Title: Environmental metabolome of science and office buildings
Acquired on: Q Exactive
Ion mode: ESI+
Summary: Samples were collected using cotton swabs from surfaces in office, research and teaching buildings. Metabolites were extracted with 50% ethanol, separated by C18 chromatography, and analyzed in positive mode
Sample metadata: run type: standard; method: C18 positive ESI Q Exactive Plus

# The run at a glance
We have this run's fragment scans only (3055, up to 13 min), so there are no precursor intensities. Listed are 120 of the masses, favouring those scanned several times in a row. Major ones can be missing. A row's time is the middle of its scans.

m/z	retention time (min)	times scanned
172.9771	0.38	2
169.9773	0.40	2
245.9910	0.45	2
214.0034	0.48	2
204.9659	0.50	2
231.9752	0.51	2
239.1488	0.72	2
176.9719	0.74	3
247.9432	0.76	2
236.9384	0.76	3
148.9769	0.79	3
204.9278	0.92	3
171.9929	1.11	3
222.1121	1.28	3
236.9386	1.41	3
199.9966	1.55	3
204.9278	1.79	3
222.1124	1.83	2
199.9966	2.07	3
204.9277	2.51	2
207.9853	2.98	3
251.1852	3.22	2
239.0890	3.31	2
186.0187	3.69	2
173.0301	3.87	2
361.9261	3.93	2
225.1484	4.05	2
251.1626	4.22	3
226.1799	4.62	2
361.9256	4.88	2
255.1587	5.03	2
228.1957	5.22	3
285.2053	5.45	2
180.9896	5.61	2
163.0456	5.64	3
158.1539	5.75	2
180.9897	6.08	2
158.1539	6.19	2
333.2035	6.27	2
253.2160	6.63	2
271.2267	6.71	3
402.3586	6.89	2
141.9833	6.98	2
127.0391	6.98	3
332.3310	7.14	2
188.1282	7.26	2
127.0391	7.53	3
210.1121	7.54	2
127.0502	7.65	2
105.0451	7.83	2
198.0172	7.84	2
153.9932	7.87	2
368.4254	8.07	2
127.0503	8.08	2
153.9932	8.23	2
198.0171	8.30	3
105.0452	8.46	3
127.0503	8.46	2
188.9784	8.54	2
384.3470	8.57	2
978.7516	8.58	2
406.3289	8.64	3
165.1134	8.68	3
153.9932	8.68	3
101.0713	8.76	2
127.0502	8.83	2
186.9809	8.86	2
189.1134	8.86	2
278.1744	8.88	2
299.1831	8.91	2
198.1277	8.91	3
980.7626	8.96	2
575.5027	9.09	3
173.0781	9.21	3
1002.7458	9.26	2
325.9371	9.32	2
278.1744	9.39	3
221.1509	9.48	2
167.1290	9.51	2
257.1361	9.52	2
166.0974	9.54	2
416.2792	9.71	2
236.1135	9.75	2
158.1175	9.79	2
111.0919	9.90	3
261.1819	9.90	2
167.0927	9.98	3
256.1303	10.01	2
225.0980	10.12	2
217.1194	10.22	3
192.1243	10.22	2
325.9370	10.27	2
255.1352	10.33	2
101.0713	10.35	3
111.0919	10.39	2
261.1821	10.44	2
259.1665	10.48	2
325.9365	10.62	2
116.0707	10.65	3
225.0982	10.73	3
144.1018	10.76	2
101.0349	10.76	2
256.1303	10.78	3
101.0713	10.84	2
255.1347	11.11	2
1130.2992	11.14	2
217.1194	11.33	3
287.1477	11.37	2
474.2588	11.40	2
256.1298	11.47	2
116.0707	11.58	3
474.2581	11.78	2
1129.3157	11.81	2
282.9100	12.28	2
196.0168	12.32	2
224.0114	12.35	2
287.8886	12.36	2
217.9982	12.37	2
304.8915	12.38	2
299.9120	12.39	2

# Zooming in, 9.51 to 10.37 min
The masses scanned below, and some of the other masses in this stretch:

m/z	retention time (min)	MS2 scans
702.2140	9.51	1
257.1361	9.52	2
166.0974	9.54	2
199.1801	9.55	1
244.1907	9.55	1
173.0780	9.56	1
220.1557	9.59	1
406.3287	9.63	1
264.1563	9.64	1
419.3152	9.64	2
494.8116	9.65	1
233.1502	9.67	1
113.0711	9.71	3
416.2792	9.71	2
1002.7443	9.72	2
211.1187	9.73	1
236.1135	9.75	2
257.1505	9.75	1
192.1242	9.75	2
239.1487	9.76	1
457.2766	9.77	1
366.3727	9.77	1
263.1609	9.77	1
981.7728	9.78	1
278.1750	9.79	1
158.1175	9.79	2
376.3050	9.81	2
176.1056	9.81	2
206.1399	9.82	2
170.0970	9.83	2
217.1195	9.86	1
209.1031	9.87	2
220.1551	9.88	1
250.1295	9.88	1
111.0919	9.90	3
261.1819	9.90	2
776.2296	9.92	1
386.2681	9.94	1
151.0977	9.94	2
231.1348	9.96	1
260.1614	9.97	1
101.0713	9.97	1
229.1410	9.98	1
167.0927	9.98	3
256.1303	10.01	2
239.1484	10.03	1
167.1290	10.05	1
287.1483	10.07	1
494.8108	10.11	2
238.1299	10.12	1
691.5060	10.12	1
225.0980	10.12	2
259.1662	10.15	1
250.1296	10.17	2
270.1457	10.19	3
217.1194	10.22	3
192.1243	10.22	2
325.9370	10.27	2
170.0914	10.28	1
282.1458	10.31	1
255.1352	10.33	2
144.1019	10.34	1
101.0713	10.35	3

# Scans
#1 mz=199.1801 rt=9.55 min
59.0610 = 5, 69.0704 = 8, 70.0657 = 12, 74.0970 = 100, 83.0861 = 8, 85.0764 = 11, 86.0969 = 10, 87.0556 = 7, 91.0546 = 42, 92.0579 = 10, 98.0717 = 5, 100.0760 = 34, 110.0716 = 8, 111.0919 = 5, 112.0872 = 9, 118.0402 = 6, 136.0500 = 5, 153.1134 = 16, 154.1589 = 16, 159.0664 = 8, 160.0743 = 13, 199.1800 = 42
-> C11H23N2O+; most likely C11H22N2O as [M+H]+. No structure assigned. A better scan would help confirm this.
Assigned peaks:
- m/z 199.1800 precursor
- m/z 154.1589 C10H20N+ loss of CH3NO
- m/z 111.0919 C6H11N2+ loss of C5H12O
- m/z 100.0760 C5H10NO+ loss of C6H13N
- m/z 91.0546 C7H7+
- m/z 87.0556 C3H7N2O+
- m/z 86.0969 C5H12N+
- m/z 85.0764 C4H9N2+
- m/z 83.0861 C6H11+
- m/z 74.0970 C4H12N+
- m/z 70.0657 C4H8N+
- m/z 69.0704 C5H9+
- m/z 59.0610 C2H7N2+
Structure candidates for C11H22N2O [M+H]+, most likely first:
- 3-cyclohexyl-1,1-diethylurea, CCN(CC)C(=O)NC1CCCCC1 (0.27)
- none of these (0.73)

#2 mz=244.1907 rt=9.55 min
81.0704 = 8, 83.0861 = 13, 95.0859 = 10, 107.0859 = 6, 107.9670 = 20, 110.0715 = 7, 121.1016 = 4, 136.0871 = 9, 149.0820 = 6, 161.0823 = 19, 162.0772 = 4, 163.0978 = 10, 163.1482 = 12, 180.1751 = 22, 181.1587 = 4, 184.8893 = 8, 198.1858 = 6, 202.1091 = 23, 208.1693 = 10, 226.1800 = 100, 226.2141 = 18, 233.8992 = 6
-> Tentatively N-Undecanoylglycine, CCCCCCCCCCC(=O)NCC(=O)O or a related isomer (C13H25NO3, [M+H]+). Likely class: Carboxylic acids and derivatives.
Assigned peaks:
- m/z 226.1800 C13H24NO2+ loss of H2O
- m/z 208.1693 C13H22NO+ loss of 2 H2O
- m/z 198.1858 C12H24NO+ loss of CH2O2
- m/z 180.1751 C12H22N+ loss of CH2O2 + H2O
- m/z 163.1482 C12H19+
- m/z 107.0859 C8H11+
- m/z 95.0859 C7H11+
- m/z 83.0861 C6H11+
- m/z 81.0704 C6H9+

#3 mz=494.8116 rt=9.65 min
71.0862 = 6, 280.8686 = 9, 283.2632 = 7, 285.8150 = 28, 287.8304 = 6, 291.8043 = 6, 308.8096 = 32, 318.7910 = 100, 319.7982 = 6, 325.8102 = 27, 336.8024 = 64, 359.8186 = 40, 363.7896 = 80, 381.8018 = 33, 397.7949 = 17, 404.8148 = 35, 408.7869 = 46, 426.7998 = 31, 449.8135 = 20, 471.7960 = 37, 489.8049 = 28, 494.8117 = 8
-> Likely inorganic or metal-containing ion.

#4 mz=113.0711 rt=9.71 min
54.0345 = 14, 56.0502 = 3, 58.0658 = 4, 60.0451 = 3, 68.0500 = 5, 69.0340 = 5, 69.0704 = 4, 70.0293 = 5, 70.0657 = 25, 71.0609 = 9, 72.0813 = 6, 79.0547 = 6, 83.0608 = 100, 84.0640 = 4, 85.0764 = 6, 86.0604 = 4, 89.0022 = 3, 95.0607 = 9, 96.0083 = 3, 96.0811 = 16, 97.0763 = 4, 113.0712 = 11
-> C5H9N2O+; most likely C5H8N2O as [M+H]+. No structure assigned.
Assigned peaks:
- m/z 113.0712 precursor
- m/z 95.0607 C5H7N2+ loss of H2O
- m/z 85.0764 C4H9N2+ loss of CO
- m/z 83.0608 C4H7N2+ loss of CH2O
- m/z 71.0609 C3H7N2+ loss of C2H2O
- m/z 70.0657 C4H8N+ loss of HNCO
- m/z 70.0293 C3H4NO+ loss of C2H5N
- m/z 69.0340 C4H5O+ loss of CH4N2
- m/z 68.0500 C4H6N+ loss of CH3NO
- m/z 54.0345 C3H4N+ loss of C2H5NO

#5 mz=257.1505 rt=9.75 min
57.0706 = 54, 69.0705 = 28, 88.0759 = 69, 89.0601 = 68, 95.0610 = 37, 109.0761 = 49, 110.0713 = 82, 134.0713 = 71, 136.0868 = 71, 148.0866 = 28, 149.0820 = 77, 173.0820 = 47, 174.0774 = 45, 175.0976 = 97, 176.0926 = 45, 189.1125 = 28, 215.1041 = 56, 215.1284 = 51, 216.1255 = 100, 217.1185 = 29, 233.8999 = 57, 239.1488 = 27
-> Best ion formula, uncertain: C15H22NaO2+. This ion alone may not settle the call.

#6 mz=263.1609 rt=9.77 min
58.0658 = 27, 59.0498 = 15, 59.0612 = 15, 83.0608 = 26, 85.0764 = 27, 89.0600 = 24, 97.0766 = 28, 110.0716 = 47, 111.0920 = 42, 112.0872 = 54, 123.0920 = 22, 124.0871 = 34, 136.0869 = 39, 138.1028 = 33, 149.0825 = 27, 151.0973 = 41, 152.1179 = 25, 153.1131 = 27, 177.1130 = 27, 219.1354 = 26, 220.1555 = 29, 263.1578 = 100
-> Losses from the precursor: HNCO to 220.1555. By mass alone: 149.0825 C7H9N4+, 138.1028 C7H12N3+, 136.0869 C7H10N3+, 124.0871 C6H10N3+, 112.0872 C5H10N3+, 111.0920 C6H11N2+, 110.0716 C5H8N3+, 97.0766 C5H9N2+, 89.0600 C4H9O2+, 85.0764 C4H9N2+, 83.0608 C4H7N2+, 59.0498 C3H7O+, 58.0658 C3H8N+. Candidate ion formulas, none certain: C12H19N6O+, score 0.41.

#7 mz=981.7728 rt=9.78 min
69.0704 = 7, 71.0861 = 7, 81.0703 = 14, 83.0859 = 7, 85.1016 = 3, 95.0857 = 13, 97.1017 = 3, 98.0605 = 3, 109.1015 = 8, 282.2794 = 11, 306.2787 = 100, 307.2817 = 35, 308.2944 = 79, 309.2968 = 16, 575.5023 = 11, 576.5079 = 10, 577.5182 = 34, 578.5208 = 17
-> By mass alone: 109.1015 C8H13+, 95.0857 C7H11+, 83.0859 C6H11+, 81.0703 C6H9+, 71.0861 C5H11+, 69.0704 C5H9+.

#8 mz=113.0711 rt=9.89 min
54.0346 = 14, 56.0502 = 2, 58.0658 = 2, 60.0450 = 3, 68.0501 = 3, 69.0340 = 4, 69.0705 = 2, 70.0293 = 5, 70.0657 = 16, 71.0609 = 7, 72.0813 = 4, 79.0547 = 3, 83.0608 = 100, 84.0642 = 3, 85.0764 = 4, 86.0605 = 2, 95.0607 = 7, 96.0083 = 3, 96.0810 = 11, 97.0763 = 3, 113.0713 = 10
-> C5H9N2O+; most likely C5H8N2O as [M+H]+. No structure assigned.
Assigned peaks:
- m/z 113.0713 precursor
- m/z 95.0607 C5H7N2+ loss of H2O
- m/z 85.0764 C4H9N2+ loss of CO
- m/z 83.0608 C4H7N2+ loss of CH2O
- m/z 71.0609 C3H7N2+ loss of C2H2O
- m/z 70.0657 C4H8N+ loss of HNCO
- m/z 70.0293 C3H4NO+ loss of C2H5N
- m/z 69.0340 C4H5O+ loss of CH4N2
- m/z 54.0346 C3H4N+ loss of C2H5NO

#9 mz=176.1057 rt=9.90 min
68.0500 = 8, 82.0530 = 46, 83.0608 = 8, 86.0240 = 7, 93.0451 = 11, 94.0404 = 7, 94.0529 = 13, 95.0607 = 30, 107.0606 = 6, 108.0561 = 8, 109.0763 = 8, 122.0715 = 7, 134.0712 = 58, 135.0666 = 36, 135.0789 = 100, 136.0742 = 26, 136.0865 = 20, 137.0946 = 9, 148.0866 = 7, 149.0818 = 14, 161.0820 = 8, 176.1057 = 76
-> By mass alone: 148.0866 C8H10N3+, 135.0666 C6H7N4+, 134.0712 C7H8N3+, 122.0715 C6H8N3+, 109.0763 C6H9N2+, 108.0561 C5H6N3+, 107.0606 C6H7N2+, 68.0500 C4H6N+.

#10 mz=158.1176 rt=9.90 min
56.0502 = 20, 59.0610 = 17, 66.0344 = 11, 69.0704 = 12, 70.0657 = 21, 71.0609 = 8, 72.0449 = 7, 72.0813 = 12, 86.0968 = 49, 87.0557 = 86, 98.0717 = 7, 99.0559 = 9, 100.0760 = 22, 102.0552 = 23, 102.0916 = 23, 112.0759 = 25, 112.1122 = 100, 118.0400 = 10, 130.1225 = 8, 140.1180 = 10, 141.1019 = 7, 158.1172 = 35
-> C8H16NO2+; most likely C8H15NO2 as [M+H]+. No structure assigned.
Assigned peaks:
- m/z 158.1172 precursor
- m/z 130.1225 C7H16NO+ loss of CO
- m/z 112.1122 C7H14N+ loss of CH2O2
- m/z 112.0759 C6H10NO+ loss of C2H6O
- m/z 102.0916 C5H12NO+ loss of C3H4O
- m/z 102.0552 C4H8NO2+ loss of C4H8
- m/z 100.0760 C5H10NO+ loss of C3H6O
- m/z 86.0968 C5H12N+ loss of C3H4O2
- m/z 72.0813 C4H10N+ loss of C4H6O2
- m/z 72.0449 C3H6NO+ loss of C5H10O
- m/z 70.0657 C4H8N+ loss of C4H8O2
- m/z 69.0704 C5H9+ loss of C3H7NO2
- m/z 66.0344 C4H4N+
- m/z 56.0502 C3H6N+
Structure candidates for C8H15NO2 [M+H]+, most likely first:
- 2-(ethenylamino)-4-methylpentanoic acid, C=CNC(CC(C)C)C(=O)O (0.12)
- 2-methyl-4-(2-methylpropyl)-1,3-oxazolidin-5-one, CC(C)CC1NC(C)OC1=O (0.04)
- none of these (0.84)

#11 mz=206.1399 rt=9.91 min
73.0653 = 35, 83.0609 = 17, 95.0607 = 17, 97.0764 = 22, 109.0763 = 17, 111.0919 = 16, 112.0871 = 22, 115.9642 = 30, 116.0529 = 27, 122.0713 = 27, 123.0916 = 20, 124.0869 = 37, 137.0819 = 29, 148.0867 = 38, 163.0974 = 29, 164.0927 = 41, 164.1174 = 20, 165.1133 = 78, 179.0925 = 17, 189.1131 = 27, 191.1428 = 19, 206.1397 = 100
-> Best ion formula, uncertain: C10H16N5+.
Assigned peaks:
- m/z 206.1397 precursor
- m/z 189.1131 C10H13N4+ loss of NH3
- m/z 165.1133 C8H13N4+ loss of C2H3N
- m/z 164.0927 C7H10N5+ loss of C3H6
- m/z 163.0974 C8H11N4+ loss of C2H5N
- m/z 148.0867 C8H10N3+ loss of C2H6N2
- m/z 137.0819 C6H9N4+ loss of C4H7N
- m/z 124.0869 C6H10N3+ loss of C4H6N2
- m/z 123.0916 C7H11N2+ loss of C3H5N3
- m/z 122.0713 C6H8N3+ loss of C4H8N2
- m/z 112.0871 C5H10N3+ loss of C5H6N2
- m/z 111.0919 C6H11N2+ loss of C4H5N3
- m/z 109.0763 C6H9N2+ loss of C4H7N3
- m/z 97.0764 C5H9N2+
- m/z 95.0607 C5H7N2+
- m/z 83.0609 C4H7N2+

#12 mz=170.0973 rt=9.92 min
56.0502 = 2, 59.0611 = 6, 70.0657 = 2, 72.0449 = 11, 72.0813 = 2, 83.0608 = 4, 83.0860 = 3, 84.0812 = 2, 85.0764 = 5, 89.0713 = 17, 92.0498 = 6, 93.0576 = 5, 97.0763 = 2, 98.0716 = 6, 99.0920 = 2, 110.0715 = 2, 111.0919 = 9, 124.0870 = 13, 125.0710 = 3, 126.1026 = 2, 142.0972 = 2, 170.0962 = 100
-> Best ion formula, uncertain: C12H12N+.

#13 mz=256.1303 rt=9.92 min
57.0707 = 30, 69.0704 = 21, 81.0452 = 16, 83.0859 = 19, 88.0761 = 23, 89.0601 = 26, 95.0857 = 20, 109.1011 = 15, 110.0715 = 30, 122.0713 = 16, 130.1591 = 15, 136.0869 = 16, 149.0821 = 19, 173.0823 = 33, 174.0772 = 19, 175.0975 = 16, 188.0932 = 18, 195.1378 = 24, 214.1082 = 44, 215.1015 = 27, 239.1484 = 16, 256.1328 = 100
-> By mass alone: 173.0823 C9H9N4+, 149.0821 C7H9N4+, 136.0869 C7H10N3+, 130.1591 C8H20N+, 122.0713 C6H8N3+, 110.0715 C5H8N3+, 109.1011 C8H13+, 95.0857 C7H11+, 89.0601 C4H9O2+, 88.0761 C4H10NO+, 83.0859 C6H11+, 81.0452 C4H5N2+, 69.0704 C5H9+.

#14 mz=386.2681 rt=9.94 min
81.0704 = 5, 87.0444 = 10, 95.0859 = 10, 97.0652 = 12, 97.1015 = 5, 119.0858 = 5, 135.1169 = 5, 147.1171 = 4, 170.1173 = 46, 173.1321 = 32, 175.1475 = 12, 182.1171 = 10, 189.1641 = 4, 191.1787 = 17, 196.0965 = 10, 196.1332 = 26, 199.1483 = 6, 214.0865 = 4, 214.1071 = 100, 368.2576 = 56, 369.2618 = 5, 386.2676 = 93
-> C24H36NO3+; most likely C24H35NO3 as [M+H]+. No structure assigned.

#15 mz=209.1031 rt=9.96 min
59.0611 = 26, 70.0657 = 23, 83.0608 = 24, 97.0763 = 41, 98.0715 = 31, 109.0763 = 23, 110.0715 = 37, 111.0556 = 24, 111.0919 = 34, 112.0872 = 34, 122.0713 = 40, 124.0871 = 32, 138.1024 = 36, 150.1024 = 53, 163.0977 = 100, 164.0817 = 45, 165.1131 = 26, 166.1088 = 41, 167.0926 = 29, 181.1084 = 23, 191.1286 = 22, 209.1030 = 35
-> Best ion formula, uncertain: C9H13N4O2+.
Assigned peaks:
- m/z 209.1030 precursor
- m/z 181.1084 C8H13N4O+ loss of CO
- m/z 167.0926 C7H11N4O+ loss of C2H2O
- m/z 165.1131 C8H13N4+ loss of CO2
- m/z 164.0817 C8H10N3O+ loss of CH3NO
- m/z 163.0977 C8H11N4+ loss of CH2O2
- m/z 150.1024 C8H12N3+ loss of CHNO2
- m/z 138.1024 C7H12N3+ loss of C2HNO2
- m/z 124.0871 C6H10N3+ loss of C3H3NO2
- m/z 122.0713 C6H8N3+ loss of C3H5NO2
- m/z 112.0872 C5H10N3+ loss of C4H3NO2
- m/z 111.0919 C6H11N2+ loss of C3H2N2O2
- m/z 111.0556 C5H7N2O+ loss of C4H6N2O
- m/z 110.0715 C5H8N3+ loss of C4H5NO2
- m/z 109.0763 C6H9N2+
- m/z 98.0715 C4H8N3+
- m/z 97.0763 C5H9N2+
- m/z 83.0608 C4H7N2+
- m/z 70.0657 C4H8N+
- m/z 59.0611 C2H7N2+

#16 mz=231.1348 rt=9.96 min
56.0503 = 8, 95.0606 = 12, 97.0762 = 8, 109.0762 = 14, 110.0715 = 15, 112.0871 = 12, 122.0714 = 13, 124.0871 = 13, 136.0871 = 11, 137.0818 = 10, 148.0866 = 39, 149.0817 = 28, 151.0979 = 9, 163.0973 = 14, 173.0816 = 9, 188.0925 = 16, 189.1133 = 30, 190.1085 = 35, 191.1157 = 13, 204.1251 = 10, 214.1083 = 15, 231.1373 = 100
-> Losses from the precursor: NH3 to 214.1083, HCN to 204.1251. By mass alone: 151.0979 C7H11N4+, 148.0866 C8H10N3+, 136.0871 C7H10N3+, 124.0871 C6H10N3+, 122.0714 C6H8N3+, 112.0871 C5H10N3+, 110.0715 C5H8N3+, 109.0762 C6H9N2+, 97.0762 C5H9N2+, 95.0606 C5H7N2+. Candidate ion formulas, none certain: C11H15N6+, score 0.33.

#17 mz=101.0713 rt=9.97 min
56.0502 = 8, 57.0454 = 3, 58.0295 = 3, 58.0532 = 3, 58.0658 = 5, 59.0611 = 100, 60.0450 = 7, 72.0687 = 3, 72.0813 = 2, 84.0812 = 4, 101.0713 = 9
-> C4H9N2O+; most likely C4H8N2O as [M+H]+. No structure assigned.
Assigned peaks:
- m/z 101.0713 precursor
- m/z 60.0450 C2H6NO+ loss of C2H3N
- m/z 59.0611 C2H7N2+ loss of C2H2O
- m/z 58.0658 C3H8N+ loss of HNCO
- m/z 56.0502 C3H6N+ loss of CH3NO

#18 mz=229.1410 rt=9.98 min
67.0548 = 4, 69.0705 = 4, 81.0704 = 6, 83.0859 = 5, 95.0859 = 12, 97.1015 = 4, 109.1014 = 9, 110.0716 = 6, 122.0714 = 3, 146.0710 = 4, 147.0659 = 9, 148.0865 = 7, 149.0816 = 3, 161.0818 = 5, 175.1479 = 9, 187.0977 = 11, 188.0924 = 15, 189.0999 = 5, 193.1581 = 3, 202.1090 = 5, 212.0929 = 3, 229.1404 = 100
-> C10H22NaO4+; most likely C10H22O4 as [M+Na]+. No structure assigned. This ion alone may not settle the call.
Assigned peaks:
- m/z 229.1404 precursor
- m/z 149.0816 C6H13O4+ loss of C4H9Na
- m/z 109.1014 C8H13+
- m/z 97.1015 C7H13+
- m/z 95.0859 C7H11+
- m/z 83.0859 C6H11+
- m/z 81.0704 C6H9+
- m/z 69.0705 C5H9+
- m/z 67.0548 C5H7+

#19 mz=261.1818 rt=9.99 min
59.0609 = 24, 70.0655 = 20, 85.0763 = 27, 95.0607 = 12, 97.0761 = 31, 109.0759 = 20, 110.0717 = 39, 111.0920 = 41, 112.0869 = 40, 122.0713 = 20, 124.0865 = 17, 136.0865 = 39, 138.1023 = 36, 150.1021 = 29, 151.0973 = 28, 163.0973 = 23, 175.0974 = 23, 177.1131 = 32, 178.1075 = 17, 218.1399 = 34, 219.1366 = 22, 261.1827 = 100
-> Losses from the precursor: C3H6 to 219.1366. By mass alone: 138.1023 C7H12N3+, 122.0713 C6H8N3+, 112.0869 C5H10N3+, 111.0920 C6H11N2+, 110.0717 C5H8N3+, 97.0761 C5H9N2+, 85.0763 C4H9N2+, 70.0655 C4H8N+, 59.0609 C2H7N2+.

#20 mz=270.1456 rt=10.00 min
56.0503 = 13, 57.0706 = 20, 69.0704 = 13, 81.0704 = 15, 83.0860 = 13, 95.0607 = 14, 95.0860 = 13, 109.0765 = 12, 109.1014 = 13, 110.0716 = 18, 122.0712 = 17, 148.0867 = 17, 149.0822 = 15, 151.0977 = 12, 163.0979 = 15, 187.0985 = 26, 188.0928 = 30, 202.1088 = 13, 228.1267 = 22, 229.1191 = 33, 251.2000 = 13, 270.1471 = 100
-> By mass alone: 163.0979 C8H11N4+, 149.0822 C7H9N4+, 148.0867 C8H10N3+, 122.0712 C6H8N3+, 110.0716 C5H8N3+, 109.1014 C8H13+, 109.0765 C6H9N2+, 95.0860 C7H11+, 95.0607 C5H7N2+, 83.0860 C6H11+, 81.0704 C6H9+, 69.0704 C5H9+, 57.0706 C4H9+.

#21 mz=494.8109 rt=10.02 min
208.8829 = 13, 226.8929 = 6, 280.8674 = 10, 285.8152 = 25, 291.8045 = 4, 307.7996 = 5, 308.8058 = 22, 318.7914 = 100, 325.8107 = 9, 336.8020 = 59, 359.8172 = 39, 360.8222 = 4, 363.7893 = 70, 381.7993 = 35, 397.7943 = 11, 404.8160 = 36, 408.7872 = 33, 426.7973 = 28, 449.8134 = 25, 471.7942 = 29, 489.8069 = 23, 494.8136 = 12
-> Likely inorganic or metal-containing ion.

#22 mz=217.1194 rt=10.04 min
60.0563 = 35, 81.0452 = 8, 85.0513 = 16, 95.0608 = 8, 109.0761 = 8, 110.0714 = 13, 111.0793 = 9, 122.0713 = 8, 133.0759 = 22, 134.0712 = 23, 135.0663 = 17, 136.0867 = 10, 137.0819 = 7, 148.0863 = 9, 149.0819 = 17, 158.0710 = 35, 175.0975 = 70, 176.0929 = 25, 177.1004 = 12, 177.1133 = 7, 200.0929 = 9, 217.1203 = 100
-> Best ion formula, uncertain: C10H13N6+.
Assigned peaks:
- m/z 217.1203 precursor
- m/z 200.0929 C10H10N5+ loss of NH3
- m/z 176.0929 C8H10N5+ loss of C2H3N
- m/z 175.0975 C9H11N4+ loss of CH2N2
- m/z 158.0710 C9H8N3+ loss of CH5N3
- m/z 149.0819 C7H9N4+ loss of C3H4N2
- m/z 148.0863 C8H10N3+ loss of C2H3N3
- m/z 137.0819 C6H9N4+ loss of C4H4N2
- m/z 136.0867 C7H10N3+ loss of C3H3N3
- m/z 135.0663 C6H7N4+ loss of C4H6N2
- m/z 134.0712 C7H8N3+ loss of C3H5N3
- m/z 133.0759 C8H9N2+ loss of C2H4N4
- m/z 122.0713 C6H8N3+ loss of C4H5N3
- m/z 110.0714 C5H8N3+
- m/z 109.0761 C6H9N2+
- m/z 95.0608 C5H7N2+
- m/z 81.0452 C4H5N2+

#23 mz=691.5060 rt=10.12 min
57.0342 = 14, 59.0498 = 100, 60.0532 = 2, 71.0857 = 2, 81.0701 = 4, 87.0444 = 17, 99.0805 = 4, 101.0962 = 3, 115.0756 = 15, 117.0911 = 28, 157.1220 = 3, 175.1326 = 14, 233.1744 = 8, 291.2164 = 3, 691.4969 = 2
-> Candidate ion formulas, none certain: C41H72O6P+, score 0.62. If right, neutral C41H71O6P, [M+H]+. Assuming C41H72O6P+: assigned product ions: 175.1326 C9H19O3+, 117.0911 C6H13O2+, 115.0756 C6H11O2+, 87.0444 C4H7O2+, 59.0498 C3H7O+, 57.0342 C3H5O+.

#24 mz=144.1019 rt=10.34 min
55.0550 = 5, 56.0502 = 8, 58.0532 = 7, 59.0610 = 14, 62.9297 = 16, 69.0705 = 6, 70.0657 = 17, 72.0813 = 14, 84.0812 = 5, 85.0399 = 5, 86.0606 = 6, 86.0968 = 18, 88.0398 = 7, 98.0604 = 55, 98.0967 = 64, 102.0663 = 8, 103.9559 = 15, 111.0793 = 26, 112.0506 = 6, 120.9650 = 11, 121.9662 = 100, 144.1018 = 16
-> Best ion formula, uncertain: C7H14NO2+.

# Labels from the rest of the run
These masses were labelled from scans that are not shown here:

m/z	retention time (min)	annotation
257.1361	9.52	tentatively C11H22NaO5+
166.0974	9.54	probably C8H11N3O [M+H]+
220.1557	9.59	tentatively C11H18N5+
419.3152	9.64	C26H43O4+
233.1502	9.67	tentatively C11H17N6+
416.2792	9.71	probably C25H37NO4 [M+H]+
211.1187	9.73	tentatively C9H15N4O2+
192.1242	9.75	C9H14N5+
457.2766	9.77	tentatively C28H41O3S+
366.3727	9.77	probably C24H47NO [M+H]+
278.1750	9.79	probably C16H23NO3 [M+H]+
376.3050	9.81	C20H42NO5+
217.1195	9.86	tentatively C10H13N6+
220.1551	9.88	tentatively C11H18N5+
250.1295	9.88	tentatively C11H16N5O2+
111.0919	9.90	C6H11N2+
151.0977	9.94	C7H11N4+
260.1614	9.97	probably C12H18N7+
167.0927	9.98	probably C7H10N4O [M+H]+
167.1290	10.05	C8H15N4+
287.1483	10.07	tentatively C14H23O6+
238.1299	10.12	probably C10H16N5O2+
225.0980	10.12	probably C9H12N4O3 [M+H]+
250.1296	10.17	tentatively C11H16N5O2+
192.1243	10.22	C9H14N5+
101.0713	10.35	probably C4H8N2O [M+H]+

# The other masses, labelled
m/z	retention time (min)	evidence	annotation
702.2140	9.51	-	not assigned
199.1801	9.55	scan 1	probably C11H22N2O [M+H]+
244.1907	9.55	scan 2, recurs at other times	tentatively N-Undecanoylglycine or an isomer, C13H25NO3 [M+H]+ (perhaps background, or a peak's tail)
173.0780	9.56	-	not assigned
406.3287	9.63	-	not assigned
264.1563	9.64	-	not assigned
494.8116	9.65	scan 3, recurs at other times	probably an inorganic or metal-containing ion (perhaps background, or a peak's tail)
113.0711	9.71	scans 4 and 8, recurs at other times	probably C5H8N2O [M+H]+ (perhaps background, or a peak's tail)
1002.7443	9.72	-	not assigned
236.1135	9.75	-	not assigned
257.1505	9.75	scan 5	tentatively C15H22NaO2+
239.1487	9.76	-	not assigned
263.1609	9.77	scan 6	not assigned
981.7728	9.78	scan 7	not assigned
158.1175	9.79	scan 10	probably C8H15NO2 [M+H]+
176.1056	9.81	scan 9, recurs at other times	not assigned (perhaps background, or a peak's tail)
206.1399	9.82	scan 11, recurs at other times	tentatively C10H16N5+ (perhaps background, or a peak's tail)
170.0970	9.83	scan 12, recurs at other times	tentatively C12H12N+ (perhaps background, or a peak's tail)
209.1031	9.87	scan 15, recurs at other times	tentatively C9H13N4O2+ (perhaps background, or a peak's tail)
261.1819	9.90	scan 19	not assigned
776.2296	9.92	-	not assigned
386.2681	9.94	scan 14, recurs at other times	probably C24H35NO3 [M+H]+ (perhaps background, or a peak's tail)
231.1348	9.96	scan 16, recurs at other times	not assigned (perhaps background, or a peak's tail)
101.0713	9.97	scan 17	probably C4H8N2O [M+H]+
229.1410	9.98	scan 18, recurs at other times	probably C10H22O4 [M+Na]+ (perhaps background, or a peak's tail)
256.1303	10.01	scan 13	not assigned
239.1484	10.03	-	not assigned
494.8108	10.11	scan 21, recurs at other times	probably an inorganic or metal-containing ion (perhaps background, or a peak's tail)
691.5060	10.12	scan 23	not assigned
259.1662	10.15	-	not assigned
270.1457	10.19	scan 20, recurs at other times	not assigned (perhaps background, or a peak's tail)
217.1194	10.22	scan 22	tentatively C10H13N6+
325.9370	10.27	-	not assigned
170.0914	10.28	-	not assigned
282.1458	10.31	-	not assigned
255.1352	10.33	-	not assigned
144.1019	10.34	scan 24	tentatively C7H14NO2+